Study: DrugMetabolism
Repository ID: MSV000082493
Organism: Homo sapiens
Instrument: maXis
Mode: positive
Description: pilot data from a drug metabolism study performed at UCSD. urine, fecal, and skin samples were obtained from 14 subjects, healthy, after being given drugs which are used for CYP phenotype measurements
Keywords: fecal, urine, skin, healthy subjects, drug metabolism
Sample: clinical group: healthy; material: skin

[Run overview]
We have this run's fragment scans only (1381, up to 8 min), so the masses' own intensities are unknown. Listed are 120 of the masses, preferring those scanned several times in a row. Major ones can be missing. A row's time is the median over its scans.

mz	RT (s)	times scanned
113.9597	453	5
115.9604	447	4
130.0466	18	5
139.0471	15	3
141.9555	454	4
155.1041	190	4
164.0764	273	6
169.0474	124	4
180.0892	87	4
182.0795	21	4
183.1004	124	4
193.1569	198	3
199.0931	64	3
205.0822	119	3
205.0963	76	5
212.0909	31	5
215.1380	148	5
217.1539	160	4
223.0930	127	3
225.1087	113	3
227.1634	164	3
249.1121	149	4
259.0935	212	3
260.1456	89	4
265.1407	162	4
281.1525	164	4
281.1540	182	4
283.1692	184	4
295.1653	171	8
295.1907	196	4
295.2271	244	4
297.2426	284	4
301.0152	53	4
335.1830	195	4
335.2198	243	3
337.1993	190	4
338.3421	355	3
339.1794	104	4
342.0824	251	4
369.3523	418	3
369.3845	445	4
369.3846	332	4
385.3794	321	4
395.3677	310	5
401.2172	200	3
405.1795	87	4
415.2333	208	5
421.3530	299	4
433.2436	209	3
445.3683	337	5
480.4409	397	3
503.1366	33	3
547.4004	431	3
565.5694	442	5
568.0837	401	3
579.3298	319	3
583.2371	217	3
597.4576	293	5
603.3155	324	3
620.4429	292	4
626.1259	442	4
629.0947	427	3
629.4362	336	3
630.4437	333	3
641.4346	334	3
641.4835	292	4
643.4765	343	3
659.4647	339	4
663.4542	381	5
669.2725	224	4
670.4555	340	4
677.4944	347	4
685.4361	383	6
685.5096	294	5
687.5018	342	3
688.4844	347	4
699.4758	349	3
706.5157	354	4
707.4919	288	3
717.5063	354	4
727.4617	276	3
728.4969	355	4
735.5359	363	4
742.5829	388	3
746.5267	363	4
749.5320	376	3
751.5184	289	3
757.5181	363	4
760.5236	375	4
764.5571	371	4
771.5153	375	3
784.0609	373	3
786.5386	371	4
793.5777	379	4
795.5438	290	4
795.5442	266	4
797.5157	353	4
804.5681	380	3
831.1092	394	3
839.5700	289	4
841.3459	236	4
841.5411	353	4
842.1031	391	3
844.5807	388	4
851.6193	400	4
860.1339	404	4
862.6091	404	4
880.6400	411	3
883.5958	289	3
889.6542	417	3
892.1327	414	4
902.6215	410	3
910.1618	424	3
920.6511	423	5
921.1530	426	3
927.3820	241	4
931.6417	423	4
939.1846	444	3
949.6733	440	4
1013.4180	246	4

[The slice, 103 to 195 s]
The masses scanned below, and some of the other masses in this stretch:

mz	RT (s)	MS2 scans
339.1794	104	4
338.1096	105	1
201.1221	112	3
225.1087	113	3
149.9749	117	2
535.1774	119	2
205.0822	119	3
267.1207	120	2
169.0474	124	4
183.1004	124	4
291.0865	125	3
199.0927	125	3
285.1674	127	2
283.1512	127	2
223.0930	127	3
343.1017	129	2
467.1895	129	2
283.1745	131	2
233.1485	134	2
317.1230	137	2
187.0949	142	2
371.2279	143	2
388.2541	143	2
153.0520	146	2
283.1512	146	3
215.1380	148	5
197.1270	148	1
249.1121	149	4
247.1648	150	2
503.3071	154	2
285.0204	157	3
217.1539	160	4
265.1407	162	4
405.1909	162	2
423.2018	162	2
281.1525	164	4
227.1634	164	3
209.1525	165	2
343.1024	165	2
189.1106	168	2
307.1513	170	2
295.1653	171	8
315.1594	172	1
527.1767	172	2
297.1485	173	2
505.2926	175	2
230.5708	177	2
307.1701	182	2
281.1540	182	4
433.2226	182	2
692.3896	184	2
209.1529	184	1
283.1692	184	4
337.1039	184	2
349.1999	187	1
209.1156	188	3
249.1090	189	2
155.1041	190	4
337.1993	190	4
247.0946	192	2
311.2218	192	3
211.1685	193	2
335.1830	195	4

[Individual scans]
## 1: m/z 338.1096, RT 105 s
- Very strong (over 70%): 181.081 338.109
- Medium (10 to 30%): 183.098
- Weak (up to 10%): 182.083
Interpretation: Formula candidates: C11H21N3O7P+, score 0.08.

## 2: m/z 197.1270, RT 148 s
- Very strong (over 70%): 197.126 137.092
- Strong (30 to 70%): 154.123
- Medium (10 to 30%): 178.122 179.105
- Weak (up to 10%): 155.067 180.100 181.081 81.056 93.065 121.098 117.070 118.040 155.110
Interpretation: Tentative composition C10H17N2O2+. This ion alone may not settle the call.

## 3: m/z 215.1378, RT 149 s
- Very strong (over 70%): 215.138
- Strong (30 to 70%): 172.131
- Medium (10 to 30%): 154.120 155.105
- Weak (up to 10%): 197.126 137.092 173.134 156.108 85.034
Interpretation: [M+H]+ of C10H18N2O3, probably Dethiobiotin, CC1NC(=O)NC1CCCCCC(=O)O.
Peak formulas, by exact mass:
- 215.138 precursor
- 197.126 C10H17N2O2+
- 172.131 C9H18NO2+
- 155.105 C9H15O2+
- 154.120 C9H16NO+
- 137.092 C4H13N2O3+
Ranked candidates for C10H18N2O3 [M+H]+:
- Dethiobiotin, CC1NC(=O)NC1CCCCCC(=O)O, p=0.74
- something else, p=0.26

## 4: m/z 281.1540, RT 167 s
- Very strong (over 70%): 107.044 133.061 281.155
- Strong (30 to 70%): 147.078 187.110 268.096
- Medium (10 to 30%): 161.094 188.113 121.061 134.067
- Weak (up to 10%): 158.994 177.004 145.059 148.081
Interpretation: Tentative composition C19H21O2+. This ion alone may not settle the call. Much of the strong signal is not assigned to this ion.

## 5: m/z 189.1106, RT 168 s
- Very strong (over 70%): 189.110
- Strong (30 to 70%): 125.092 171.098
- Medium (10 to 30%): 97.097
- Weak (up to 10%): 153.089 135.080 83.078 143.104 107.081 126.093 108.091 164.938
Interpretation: Composition C9H17O4+; not identified further. This scan alone may not settle the call.

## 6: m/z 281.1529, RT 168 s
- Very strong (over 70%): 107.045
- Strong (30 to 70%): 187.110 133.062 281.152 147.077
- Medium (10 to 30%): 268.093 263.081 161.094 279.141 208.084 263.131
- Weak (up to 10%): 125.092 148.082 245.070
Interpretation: Tentative composition C19H21O2+. Much of the strong signal is not assigned to this ion.

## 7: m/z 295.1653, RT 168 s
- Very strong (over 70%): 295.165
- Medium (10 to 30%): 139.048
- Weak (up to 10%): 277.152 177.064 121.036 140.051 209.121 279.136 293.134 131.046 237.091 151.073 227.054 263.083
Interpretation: C15H23N2O4+; most likely C15H22N2O4 as [M+H]+. No structure assigned.
Peak formulas, by exact mass:
- 295.165 precursor
- 277.152 C15H21N2O3+
- 177.064 C9H9N2O2+
- 151.073 C9H11O2+
- 139.048 C6H7N2O2+
- 131.046 C4H7N2O3+

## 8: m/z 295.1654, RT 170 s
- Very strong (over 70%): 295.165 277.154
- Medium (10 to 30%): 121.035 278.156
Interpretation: Formula candidates: C15H23N2O4+, score 0.88. If right, neutral C15H22N2O4, [M+H]+. Losses from the precursor: H2O to 277.154.

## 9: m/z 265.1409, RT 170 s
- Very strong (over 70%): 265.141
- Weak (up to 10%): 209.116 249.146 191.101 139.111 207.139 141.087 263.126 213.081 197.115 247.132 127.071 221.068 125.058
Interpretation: Tentative composition C15H21O4+. This scan alone may not settle the call.

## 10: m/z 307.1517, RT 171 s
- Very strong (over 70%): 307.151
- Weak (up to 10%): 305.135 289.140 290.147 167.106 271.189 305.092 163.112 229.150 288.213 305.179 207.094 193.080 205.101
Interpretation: Tentative composition C15H24NaO5+. This scan alone may not settle the call.

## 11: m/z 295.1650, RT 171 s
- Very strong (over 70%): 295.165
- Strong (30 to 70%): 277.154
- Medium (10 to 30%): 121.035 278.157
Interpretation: Formula candidates: C15H23N2O4+, score 0.88. If right, neutral C15H22N2O4, [M+H]+. Losses from the precursor: H2O to 277.154.

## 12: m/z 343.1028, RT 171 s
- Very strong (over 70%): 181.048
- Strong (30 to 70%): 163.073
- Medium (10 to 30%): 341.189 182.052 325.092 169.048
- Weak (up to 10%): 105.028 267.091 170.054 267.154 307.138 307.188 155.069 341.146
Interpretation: Tentative composition C15H19O9+. This scan alone may not settle the call.
Peak formulas, by exact mass:
- 325.092 C15H17O8+
- 181.048 C9H9O4+
- 169.048 C8H9O4+
- 163.073 C10H11O2+
- 155.069 C8H11O3+

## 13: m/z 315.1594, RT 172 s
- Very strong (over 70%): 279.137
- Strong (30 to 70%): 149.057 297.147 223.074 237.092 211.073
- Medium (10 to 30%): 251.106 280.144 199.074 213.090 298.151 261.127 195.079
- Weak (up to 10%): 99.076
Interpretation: [M+H]+ of C19H22O4; a weak lead is Oc1ccc2cc1-c1cc(ccc1O)CCC(O)CC(O)CC2 or something close to it.
Peak formulas, by exact mass:
- 297.147 C19H21O3+
- 279.137 C19H19O2+
- 261.127 C19H17O+
- 251.106 C17H15O2+
- 237.092 C16H13O2+
- 213.090 C14H13O2+
- 211.073 C14H11O2+
- 199.074 C13H11O2+
- 195.079 C14H11O+
Ranked candidates for C19H22O4 [M+H]+:
- Oc1ccc2cc1-c1cc(ccc1O)CCC(O)CC(O)CC2, p=0.28
- something else, p=0.72

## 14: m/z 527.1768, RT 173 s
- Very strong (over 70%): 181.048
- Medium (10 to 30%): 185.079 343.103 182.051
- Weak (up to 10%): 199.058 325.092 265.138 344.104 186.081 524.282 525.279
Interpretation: [M+H]+ of C24H30O13; a weak lead is COc1cc(C(=O)OCC2OC(Oc3cc(OC)c(OC)c(OC)c3)C(O)C(O)C2O)cc(OC)c1O or something close to it.
Peak formulas, by exact mass:
- 343.103 C15H19O9+
- 325.092 C15H17O8+
- 199.058 C9H11O5+
- 185.079 C9H13O4+
- 181.048 C9H9O4+
Ranked candidates for C24H30O13 [M+H]+:
- COc1cc(C(=O)OCC2OC(Oc3cc(OC)c(OC)c(OC)c3)C(O)C(O)C2O)cc(OC)c1O, p=0.12
- COc1cc(OC)c(OC2OC(COC(=O)c3cc(OC)c(O)c(OC)c3)C(O)C(O)C2O)c(OC)c1 (in silico), p=0.04
- something else, p=0.84

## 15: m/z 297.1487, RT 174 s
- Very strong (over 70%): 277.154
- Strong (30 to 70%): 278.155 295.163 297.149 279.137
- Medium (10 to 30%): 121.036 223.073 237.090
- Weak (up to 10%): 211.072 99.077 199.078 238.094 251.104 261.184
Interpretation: Comes out with scan 13, and together they fit one molecule, C19H22O4, as [M+H]+ there and [M+H-H2O]+ here. The ion is then C19H21O3+.

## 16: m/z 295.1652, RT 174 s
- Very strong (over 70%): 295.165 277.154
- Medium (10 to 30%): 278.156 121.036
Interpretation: Formula candidates: C15H23N2O4+, score 0.92. If right, neutral C15H22N2O4, [M+H]+. Losses from the precursor: H2O to 277.154.

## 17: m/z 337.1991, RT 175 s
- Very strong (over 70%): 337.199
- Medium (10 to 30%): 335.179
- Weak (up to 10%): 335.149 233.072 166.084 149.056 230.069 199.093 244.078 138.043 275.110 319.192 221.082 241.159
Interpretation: Tentative composition C17H30NaO5+. The call may need more than this one scan.

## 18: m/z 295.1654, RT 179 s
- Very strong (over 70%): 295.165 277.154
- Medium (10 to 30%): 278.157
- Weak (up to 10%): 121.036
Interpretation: Formula candidates: C15H23N2O4+, score 0.82. If right, neutral C15H22N2O4, [M+H]+. Losses from the precursor: H2O to 277.154.

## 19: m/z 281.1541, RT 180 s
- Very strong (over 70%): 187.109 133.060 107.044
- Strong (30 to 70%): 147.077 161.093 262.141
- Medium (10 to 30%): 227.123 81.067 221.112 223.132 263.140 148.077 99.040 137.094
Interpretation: Tentative composition C19H21O2+. Much of the strong signal is not assigned to this ion.

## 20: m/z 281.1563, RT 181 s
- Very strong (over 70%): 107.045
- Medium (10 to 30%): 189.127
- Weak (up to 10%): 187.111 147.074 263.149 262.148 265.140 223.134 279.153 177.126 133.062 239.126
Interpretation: Tentative composition C19H21O2+. This scan alone may not settle the call. Much of the strong signal is not assigned to this ion.

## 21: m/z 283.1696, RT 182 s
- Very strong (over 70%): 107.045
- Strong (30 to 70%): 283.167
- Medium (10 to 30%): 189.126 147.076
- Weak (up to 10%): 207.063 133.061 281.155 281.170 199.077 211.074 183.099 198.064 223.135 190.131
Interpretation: Tentative composition C19H23O2+. Much of the strong signal is not assigned to this ion.

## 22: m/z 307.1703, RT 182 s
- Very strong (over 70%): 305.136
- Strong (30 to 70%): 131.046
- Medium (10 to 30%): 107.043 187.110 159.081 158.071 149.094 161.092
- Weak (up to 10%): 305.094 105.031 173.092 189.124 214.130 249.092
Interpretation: Composition C21H23O2+; not identified further. This scan alone may not settle the call. Much of the strong signal is not assigned to this ion.

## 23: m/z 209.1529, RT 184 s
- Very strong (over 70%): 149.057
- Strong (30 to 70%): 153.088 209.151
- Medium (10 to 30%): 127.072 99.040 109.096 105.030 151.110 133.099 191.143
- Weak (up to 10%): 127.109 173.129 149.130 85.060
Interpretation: Tentative composition C13H21O2+. Much of the strong signal is not assigned to this ion.

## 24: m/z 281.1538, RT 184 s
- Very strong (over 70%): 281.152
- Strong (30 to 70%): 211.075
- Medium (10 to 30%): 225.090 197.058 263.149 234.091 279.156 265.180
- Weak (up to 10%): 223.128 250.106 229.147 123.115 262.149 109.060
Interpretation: Tentative composition C19H21O2+.

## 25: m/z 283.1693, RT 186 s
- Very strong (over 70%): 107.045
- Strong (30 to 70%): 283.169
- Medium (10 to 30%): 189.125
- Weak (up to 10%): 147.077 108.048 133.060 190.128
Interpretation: Tentative composition C19H23O2+. This scan alone may not settle the call. Much of the strong signal is not assigned to this ion.

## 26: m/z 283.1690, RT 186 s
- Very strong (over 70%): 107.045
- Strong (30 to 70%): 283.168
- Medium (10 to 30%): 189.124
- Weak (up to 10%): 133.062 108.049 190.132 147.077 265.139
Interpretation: Tentative composition C19H23O2+. This scan alone may not settle the call. Much of the strong signal is not assigned to this ion.

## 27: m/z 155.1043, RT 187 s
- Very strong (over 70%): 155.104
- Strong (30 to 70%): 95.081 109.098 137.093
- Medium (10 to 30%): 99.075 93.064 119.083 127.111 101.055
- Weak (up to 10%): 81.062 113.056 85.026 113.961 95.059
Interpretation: Losses from the precursor: H2O to 137.093, 2 H2O to 119.083, C3H6 to 113.056, CH2O2 to 109.098.

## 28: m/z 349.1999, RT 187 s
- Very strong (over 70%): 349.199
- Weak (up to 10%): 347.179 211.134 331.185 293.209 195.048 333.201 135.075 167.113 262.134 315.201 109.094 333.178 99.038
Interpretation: Tentative composition C20H29O5+. This scan alone may not settle the call.

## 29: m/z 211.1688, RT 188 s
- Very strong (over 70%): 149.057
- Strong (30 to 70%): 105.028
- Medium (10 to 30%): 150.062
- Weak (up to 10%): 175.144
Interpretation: Composition C13H23O2+; not identified further. This scan alone may not settle the call. Much of the strong signal is not assigned to this ion.

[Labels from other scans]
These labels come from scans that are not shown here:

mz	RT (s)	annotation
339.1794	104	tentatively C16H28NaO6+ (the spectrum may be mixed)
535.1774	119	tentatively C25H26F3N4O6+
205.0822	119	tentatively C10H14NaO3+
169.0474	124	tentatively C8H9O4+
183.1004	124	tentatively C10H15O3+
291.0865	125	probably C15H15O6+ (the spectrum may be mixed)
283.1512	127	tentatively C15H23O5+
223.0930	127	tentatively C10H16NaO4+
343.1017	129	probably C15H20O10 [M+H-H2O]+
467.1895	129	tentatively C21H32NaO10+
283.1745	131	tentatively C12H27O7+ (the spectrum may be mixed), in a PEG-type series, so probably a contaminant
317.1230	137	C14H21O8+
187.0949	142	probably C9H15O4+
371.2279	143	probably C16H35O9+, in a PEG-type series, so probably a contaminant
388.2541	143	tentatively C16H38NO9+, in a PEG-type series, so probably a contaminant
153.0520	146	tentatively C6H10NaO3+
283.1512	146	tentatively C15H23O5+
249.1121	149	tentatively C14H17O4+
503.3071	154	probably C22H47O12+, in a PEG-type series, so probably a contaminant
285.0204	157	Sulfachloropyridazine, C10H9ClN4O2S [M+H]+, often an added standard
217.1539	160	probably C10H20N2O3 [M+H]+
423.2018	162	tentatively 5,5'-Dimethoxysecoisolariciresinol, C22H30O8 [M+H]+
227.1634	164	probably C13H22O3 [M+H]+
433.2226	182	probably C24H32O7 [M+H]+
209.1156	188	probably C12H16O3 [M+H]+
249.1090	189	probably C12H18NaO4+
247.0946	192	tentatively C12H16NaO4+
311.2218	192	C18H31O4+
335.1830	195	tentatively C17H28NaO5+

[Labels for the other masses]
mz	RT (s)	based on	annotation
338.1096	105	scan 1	unknown
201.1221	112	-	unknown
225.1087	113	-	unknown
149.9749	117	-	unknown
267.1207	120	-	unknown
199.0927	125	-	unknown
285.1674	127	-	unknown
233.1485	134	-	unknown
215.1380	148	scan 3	likely Dethiobiotin, C10H18N2O3 [M+H]+
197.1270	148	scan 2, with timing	probably [M+H-H2O]+ of the molecule that gives 215.1380 (likely Dethiobiotin)
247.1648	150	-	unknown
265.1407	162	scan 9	tentatively C15H21O4+
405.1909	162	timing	probably [M+H-H2O]+ of the molecule that gives 423.2018 (tentatively 5,5'-Dimethoxysecoisolariciresinol)
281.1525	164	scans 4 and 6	tentatively C19H21O2+ (the spectrum may be mixed)
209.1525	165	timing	probably [M+H-H2O]+ of the molecule that gives 227.1634 (C13H22O3)
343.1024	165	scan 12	tentatively C15H19O9+
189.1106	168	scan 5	probably C9H17O4+
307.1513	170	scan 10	tentatively C15H24NaO5+
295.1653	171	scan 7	probably C15H22N2O4 [M+H]+
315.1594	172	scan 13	tentatively Oc1ccc2cc1-c1cc(ccc1O)CCC(O)CC(O)CC2 or an isomer, C19H22O4 [M+H]+
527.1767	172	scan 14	tentatively COc1cc(C(=O)OCC2OC(Oc3cc(OC)c(OC)c(OC)c3)C(O)C(O)C2O)cc(OC)c1O or an isomer, C24H30O13 [M+H]+
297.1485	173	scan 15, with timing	probably [M+H-H2O]+ of the molecule that gives 315.1594 (tentatively Oc1ccc2cc1-c1cc(ccc1O)CCC(O)CC(O)CC2 or an isomer)
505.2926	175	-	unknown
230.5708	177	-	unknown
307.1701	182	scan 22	probably C21H23O2+ (the spectrum may be mixed)
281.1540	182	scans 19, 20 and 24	tentatively C19H21O2+ (the spectrum may be mixed)
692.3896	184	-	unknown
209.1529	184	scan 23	tentatively C13H21O2+ (the spectrum may be mixed)
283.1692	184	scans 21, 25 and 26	tentatively C19H23O2+ (the spectrum may be mixed)
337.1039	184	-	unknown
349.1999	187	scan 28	tentatively C20H29O5+
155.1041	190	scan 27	unknown
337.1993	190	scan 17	tentatively C17H30NaO5+
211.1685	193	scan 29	probably C13H23O2+ (the spectrum may be mixed)

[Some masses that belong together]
- At 148 s, 2 masses probably come from one molecule, likely Dethiobiotin (C10H18N2O3): 215.1380 [M+H]+ and 197.1270 [M+H-H2O]+.
- At 162 s, 2 masses probably come from one molecule, tentatively 5,5'-Dimethoxysecoisolariciresinol (C22H30O8): 423.2018 [M+H]+ and 405.1909 [M+H-H2O]+.
- At 164 s, 2 masses probably come from one molecule, C13H22O3: 227.1634 [M+H]+ and 209.1525 [M+H-H2O]+.
- At 172 s, 2 masses probably come from one molecule, tentatively Oc1ccc2cc1-c1cc(ccc1O)CCC(O)CC(O)CC2 or an isomer (C19H22O4): 315.1594 [M+H]+ and 297.1485 [M+H-H2O]+.